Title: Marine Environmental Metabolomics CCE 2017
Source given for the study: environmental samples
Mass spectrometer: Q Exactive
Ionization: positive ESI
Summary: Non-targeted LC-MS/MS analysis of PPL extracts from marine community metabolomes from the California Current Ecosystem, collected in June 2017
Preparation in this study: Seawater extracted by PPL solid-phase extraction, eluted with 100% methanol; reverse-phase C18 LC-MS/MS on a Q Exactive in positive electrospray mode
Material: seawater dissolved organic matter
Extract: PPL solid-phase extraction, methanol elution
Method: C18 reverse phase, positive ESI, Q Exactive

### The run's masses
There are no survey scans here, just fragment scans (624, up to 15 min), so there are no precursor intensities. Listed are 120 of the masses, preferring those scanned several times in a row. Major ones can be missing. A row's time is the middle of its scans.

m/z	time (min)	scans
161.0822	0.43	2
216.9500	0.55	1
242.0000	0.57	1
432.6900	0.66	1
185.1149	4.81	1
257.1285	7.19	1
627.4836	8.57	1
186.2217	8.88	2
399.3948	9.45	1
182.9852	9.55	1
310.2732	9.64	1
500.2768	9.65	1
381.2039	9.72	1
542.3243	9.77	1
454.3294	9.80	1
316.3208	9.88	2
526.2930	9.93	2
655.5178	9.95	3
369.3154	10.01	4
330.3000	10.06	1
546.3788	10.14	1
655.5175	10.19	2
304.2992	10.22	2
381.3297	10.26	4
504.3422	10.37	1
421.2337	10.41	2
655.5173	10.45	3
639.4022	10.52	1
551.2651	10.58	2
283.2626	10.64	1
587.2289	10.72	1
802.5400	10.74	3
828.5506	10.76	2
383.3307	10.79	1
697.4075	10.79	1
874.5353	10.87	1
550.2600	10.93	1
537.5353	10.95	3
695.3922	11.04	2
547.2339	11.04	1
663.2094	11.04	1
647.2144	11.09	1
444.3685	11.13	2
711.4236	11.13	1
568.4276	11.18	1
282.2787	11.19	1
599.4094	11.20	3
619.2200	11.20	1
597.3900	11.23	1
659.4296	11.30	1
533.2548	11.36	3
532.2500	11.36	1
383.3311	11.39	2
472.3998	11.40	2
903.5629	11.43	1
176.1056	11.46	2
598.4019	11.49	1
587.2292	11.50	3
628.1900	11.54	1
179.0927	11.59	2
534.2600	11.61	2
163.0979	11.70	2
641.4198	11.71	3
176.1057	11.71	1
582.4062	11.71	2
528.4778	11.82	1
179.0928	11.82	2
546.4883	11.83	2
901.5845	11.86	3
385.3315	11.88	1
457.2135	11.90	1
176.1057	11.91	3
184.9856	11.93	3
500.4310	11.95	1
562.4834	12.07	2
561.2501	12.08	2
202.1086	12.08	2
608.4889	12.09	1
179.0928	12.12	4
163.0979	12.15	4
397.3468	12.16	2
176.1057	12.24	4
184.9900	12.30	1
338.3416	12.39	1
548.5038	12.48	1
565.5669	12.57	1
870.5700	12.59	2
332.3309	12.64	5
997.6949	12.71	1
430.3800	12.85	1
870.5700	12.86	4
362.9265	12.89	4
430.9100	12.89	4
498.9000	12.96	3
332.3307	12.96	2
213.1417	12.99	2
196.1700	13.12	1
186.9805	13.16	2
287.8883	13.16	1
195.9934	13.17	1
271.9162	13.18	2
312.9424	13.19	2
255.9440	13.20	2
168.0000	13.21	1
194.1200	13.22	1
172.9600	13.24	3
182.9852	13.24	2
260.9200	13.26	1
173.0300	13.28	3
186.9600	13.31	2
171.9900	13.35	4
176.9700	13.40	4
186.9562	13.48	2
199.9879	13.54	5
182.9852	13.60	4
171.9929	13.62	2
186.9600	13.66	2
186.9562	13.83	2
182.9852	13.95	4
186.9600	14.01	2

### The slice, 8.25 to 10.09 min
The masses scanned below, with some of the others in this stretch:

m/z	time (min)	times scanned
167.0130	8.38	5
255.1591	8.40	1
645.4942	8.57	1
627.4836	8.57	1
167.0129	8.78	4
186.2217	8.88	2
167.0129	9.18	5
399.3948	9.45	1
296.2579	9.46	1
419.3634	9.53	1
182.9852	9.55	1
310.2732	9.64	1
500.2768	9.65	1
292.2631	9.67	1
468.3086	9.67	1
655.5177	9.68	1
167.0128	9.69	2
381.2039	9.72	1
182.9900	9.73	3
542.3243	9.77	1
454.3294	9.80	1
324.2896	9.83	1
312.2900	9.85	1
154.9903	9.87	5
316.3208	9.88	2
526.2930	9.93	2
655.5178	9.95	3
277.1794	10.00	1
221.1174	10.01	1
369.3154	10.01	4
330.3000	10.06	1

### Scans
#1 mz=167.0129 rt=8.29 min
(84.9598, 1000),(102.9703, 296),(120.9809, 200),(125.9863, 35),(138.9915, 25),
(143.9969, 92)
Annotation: Likely inorganic or metal-containing ion. (p = 0.80)

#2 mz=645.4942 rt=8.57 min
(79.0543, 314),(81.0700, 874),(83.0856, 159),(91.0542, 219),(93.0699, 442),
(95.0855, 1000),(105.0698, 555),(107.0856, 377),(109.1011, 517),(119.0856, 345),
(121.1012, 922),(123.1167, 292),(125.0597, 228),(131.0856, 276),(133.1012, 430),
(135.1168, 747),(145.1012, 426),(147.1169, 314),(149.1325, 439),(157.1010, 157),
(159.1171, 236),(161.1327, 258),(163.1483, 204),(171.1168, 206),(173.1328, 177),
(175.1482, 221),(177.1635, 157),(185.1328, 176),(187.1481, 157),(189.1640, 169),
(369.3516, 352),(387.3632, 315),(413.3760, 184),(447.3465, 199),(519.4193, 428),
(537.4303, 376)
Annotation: Ion formula probably C36H69O9+. This ion alone may not settle the call. (p = 0.66).
Peak assignments: m/z 79.0543 C6H7+; m/z 81.0700 C6H9+; m/z 83.0856 C6H11+; m/z 91.0542 C7H7+; m/z 93.0699 C7H9+; m/z 95.0855 C7H11+; m/z 105.0698 C8H9+; m/z 107.0856 C8H11+; m/z 109.1011 C8H13+; m/z 119.0856 C9H11+; m/z 121.1012 C9H13+; m/z 123.1167 C9H15+; m/z 125.0597 C7H9O2+; m/z 131.0856 C10H11+; m/z 133.1012 C10H13+; m/z 135.1168 C10H15+; m/z 145.1012 C11H13+; m/z 147.1169 C11H15+; m/z 149.1325 C11H17+; m/z 157.1010 C12H13+; m/z 159.1171 C12H15+; m/z 161.1327 C12H17+; m/z 163.1483 C12H19+; m/z 171.1168 C13H15+; m/z 173.1328 C13H17+; m/z 175.1482 C13H19+; m/z 177.1635 C13H21+; m/z 185.1328 C14H17+; m/z 187.1481 C14H19+; m/z 189.1640 C14H21+

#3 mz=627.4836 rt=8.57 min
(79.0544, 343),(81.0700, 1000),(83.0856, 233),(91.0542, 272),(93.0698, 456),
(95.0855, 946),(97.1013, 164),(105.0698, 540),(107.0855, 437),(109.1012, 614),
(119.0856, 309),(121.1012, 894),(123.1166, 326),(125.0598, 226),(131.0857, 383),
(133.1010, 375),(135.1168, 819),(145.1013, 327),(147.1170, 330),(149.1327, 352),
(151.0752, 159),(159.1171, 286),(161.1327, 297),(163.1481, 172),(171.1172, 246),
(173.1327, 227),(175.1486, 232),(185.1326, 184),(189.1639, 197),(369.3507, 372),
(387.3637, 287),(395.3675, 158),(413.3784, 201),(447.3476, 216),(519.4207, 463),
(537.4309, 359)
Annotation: Ion C36H67O8+, likely [M+H]+ of C36H66O8; structure open. (p = 0.84).
Peak assignments: m/z 79.0544 C6H7+; m/z 81.0700 C6H9+; m/z 83.0856 C6H11+; m/z 91.0542 C7H7+; m/z 93.0698 C7H9+; m/z 95.0855 C7H11+; m/z 97.1013 C7H13+; m/z 105.0698 C8H9+; m/z 107.0855 C8H11+; m/z 109.1012 C8H13+; m/z 119.0856 C9H11+; m/z 121.1012 C9H13+; m/z 123.1166 C9H15+; m/z 125.0598 C7H9O2+; m/z 131.0857 C10H11+; m/z 133.1010 C10H13+; m/z 135.1168 C10H15+; m/z 145.1013 C11H13+; m/z 147.1170 C11H15+; m/z 149.1327 C11H17+; m/z 151.0752 C9H11O2+; m/z 159.1171 C12H15+; m/z 161.1327 C12H17+; m/z 163.1481 C12H19+; m/z 171.1172 C13H15+; m/z 173.1327 C13H17+; m/z 175.1486 C13H19+; m/z 185.1326 C14H17+; m/z 189.1639 C14H21+; m/z 387.3637 C27H47O+; m/z 537.4309 C36H57O3+

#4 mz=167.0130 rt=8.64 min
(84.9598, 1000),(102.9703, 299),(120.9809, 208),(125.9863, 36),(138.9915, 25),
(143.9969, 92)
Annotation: Likely inorganic or metal-containing ion. (p = 0.80)

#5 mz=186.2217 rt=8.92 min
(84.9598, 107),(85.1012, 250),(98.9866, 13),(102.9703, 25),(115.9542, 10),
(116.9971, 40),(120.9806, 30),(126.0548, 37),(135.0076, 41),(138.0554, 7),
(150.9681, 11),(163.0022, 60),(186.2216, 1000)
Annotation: Composition C12H28N+; not identified further.

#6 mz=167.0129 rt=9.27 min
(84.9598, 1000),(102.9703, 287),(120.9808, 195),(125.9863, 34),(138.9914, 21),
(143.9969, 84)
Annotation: Likely inorganic or metal-containing ion. (p = 0.80)

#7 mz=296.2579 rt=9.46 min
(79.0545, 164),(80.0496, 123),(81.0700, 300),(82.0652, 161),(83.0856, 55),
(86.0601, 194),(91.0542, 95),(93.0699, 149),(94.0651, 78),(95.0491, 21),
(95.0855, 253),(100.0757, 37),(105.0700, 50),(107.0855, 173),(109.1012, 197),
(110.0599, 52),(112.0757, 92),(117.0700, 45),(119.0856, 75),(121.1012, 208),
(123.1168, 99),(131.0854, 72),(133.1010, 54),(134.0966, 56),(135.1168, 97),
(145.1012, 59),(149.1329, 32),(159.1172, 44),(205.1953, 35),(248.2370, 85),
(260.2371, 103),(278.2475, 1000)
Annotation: Tentatively the lipid SPB 18:3;O2 (C18H33NO2, [M+H]+). (p = 0.63).
Peak assignments: m/z 79.0545 C6H7+; m/z 80.0496 C5H6N+; m/z 81.0700 C6H9+; m/z 82.0652 C5H8N+; m/z 83.0856 C6H11+; m/z 86.0601 C4H8NO+; m/z 91.0542 C7H7+; m/z 93.0699 C7H9+; m/z 94.0651 C6H8N+; m/z 95.0855 C7H11+; m/z 105.0700 C8H9+; m/z 107.0855 C8H11+; m/z 109.1012 C8H13+; m/z 110.0599 C6H8NO+; m/z 112.0757 C6H10NO+; m/z 117.0700 C9H9+; m/z 119.0856 C9H11+; m/z 121.1012 C9H13+; m/z 123.1168 C9H15+; m/z 131.0854 C10H11+; m/z 133.1010 C10H13+; m/z 134.0966 C9H12N+; m/z 135.1168 C10H15+; m/z 145.1012 C11H13+; m/z 159.1172 C12H15+; m/z 248.2370 C17H30N+ (CH4O2 lost); m/z 260.2371 C18H30N+ (2 H2O lost); m/z 278.2475 C18H32NO+ (H2O lost)

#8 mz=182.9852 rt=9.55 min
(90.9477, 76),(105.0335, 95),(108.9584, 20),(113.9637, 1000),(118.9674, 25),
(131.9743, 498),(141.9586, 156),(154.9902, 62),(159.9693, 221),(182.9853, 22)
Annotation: Likely inorganic or metal-containing ion. (p = 0.80)

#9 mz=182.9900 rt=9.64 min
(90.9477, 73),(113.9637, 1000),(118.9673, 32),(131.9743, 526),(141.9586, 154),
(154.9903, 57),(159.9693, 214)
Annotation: Likely inorganic or metal-containing ion. (p = 0.80)

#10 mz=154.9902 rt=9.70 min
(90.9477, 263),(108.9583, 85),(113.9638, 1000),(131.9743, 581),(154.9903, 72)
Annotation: Likely inorganic or metal-containing ion. (p = 0.80)

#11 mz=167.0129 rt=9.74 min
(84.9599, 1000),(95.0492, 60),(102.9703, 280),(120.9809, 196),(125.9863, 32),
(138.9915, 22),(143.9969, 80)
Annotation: Likely inorganic or metal-containing ion. (p = 0.80)

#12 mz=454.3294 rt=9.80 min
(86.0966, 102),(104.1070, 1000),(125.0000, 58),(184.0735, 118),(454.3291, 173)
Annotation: Probably LPC O-14:0, C22H48NO6P, as [M+H]+. (p = 0.80).
Peak assignments: m/z 86.0966 C5H12N+; m/z 104.1070 C5H14NO+; m/z 125.0000 C2H6O4P+; m/z 184.0735 C5H15NO4P+; m/z 454.3291 precursor

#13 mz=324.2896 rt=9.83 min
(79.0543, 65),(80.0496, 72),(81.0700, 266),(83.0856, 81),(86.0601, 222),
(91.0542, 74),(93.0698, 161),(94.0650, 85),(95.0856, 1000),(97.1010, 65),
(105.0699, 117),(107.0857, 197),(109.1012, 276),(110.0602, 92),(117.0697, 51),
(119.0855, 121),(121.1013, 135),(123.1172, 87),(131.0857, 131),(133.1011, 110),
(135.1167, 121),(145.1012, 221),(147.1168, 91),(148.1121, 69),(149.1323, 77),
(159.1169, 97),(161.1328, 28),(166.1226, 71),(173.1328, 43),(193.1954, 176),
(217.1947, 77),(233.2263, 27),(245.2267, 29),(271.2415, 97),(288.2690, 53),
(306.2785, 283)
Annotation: Tentatively the lipid SPB 20:3;O2 (C20H37NO2, [M+H]+). (p = 0.54).
Peak assignments: m/z 79.0543 C6H7+; m/z 80.0496 C5H6N+; m/z 81.0700 C6H9+; m/z 83.0856 C6H11+; m/z 86.0601 C4H8NO+; m/z 91.0542 C7H7+; m/z 93.0698 C7H9+; m/z 94.0650 C6H8N+; m/z 95.0856 C7H11+; m/z 97.1010 C7H13+; m/z 105.0699 C8H9+; m/z 107.0857 C8H11+; m/z 109.1012 C8H13+; m/z 110.0602 C6H8NO+; m/z 117.0697 C9H9+; m/z 119.0855 C9H11+; m/z 121.1013 C9H13+; m/z 123.1172 C9H15+; m/z 131.0857 C10H11+; m/z 133.1011 C10H13+; m/z 135.1167 C10H15+; m/z 145.1012 C11H13+; m/z 147.1168 C11H15+; m/z 148.1121 C10H14N+; m/z 149.1323 C11H17+; m/z 159.1169 C12H15+; m/z 166.1226 C10H16NO+; m/z 173.1328 C13H17+; m/z 193.1954 C14H25+; m/z 271.2415 C20H31+ (2 H2O + NH3 lost); m/z 288.2690 C20H34N+ (2 H2O lost); m/z 306.2785 C20H36NO+ (H2O lost)

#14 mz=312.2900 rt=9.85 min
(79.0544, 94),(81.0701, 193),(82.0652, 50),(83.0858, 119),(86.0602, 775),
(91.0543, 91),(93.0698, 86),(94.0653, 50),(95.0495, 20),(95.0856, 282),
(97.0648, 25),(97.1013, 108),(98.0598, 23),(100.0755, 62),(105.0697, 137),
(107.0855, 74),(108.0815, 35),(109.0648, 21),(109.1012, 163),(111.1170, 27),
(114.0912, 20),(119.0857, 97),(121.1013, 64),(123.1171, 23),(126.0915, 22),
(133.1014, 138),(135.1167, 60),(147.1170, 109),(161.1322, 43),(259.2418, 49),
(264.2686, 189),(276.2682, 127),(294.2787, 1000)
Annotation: Tentatively the lipid SPB 19:2;O2 (C19H37NO2, [M+H]+). (p = 0.86).
Peak assignments: m/z 79.0544 C6H7+; m/z 81.0701 C6H9+; m/z 82.0652 C5H8N+; m/z 83.0858 C6H11+; m/z 86.0602 C4H8NO+; m/z 91.0543 C7H7+; m/z 93.0698 C7H9+; m/z 94.0653 C6H8N+; m/z 95.0856 C7H11+; m/z 97.1013 C7H13+; m/z 100.0755 C5H10NO+; m/z 105.0697 C8H9+; m/z 107.0855 C8H11+; m/z 109.1012 C8H13+; m/z 119.0857 C9H11+; m/z 121.1013 C9H13+; m/z 133.1014 C10H13+; m/z 135.1167 C10H15+; m/z 147.1170 C11H15+; m/z 161.1322 C12H17+; m/z 259.2418 C19H31+ (2 H2O + NH3 lost); m/z 264.2686 C18H34N+ (CH4O2 lost); m/z 276.2682 C19H34N+ (2 H2O lost); m/z 294.2787 C19H36NO+ (H2O lost)

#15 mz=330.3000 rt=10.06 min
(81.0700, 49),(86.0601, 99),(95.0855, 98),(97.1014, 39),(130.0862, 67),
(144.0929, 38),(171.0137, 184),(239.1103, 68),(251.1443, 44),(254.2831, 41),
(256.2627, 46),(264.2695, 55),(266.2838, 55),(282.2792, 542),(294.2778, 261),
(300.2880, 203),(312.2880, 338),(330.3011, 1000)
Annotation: Ion C19H40NO3+, likely [M+H]+ of C19H39NO3; structure open.

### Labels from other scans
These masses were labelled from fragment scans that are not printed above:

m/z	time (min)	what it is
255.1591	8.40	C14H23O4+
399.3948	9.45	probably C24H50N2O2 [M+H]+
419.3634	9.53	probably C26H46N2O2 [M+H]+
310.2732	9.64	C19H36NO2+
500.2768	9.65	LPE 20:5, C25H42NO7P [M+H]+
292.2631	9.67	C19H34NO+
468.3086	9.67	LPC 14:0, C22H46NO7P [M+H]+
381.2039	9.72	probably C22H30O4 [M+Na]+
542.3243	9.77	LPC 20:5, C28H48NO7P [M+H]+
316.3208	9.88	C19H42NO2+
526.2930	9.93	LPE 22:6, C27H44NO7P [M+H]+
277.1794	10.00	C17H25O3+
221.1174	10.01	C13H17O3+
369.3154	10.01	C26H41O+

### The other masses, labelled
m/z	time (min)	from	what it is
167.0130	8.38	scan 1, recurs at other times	probably an inorganic or metal-containing ion (perhaps background, or a peak's tail)
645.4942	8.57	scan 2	tentatively C36H69O9+
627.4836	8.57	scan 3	probably C36H66O8 [M+H]+
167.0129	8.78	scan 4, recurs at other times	probably an inorganic or metal-containing ion (perhaps background, or a peak's tail)
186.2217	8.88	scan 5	probably C12H28N+
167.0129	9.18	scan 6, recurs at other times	probably an inorganic or metal-containing ion (perhaps background, or a peak's tail)
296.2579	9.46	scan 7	tentatively SPB 18:3;O2, C18H33NO2 [M+H]+
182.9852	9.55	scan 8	probably an inorganic or metal-containing ion
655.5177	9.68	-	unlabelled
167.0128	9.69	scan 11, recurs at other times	probably an inorganic or metal-containing ion (perhaps background, or a peak's tail)
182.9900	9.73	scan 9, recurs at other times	probably an inorganic or metal-containing ion (perhaps background, or a peak's tail)
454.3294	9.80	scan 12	likely LPC O-14:0, C22H48NO6P [M+H]+
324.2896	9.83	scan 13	tentatively SPB 20:3;O2, C20H37NO2 [M+H]+
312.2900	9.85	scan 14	tentatively SPB 19:2;O2, C19H37NO2 [M+H]+
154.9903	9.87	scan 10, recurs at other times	probably an inorganic or metal-containing ion (perhaps background, or a peak's tail)
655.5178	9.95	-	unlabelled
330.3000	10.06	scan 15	probably C19H39NO3 [M+H]+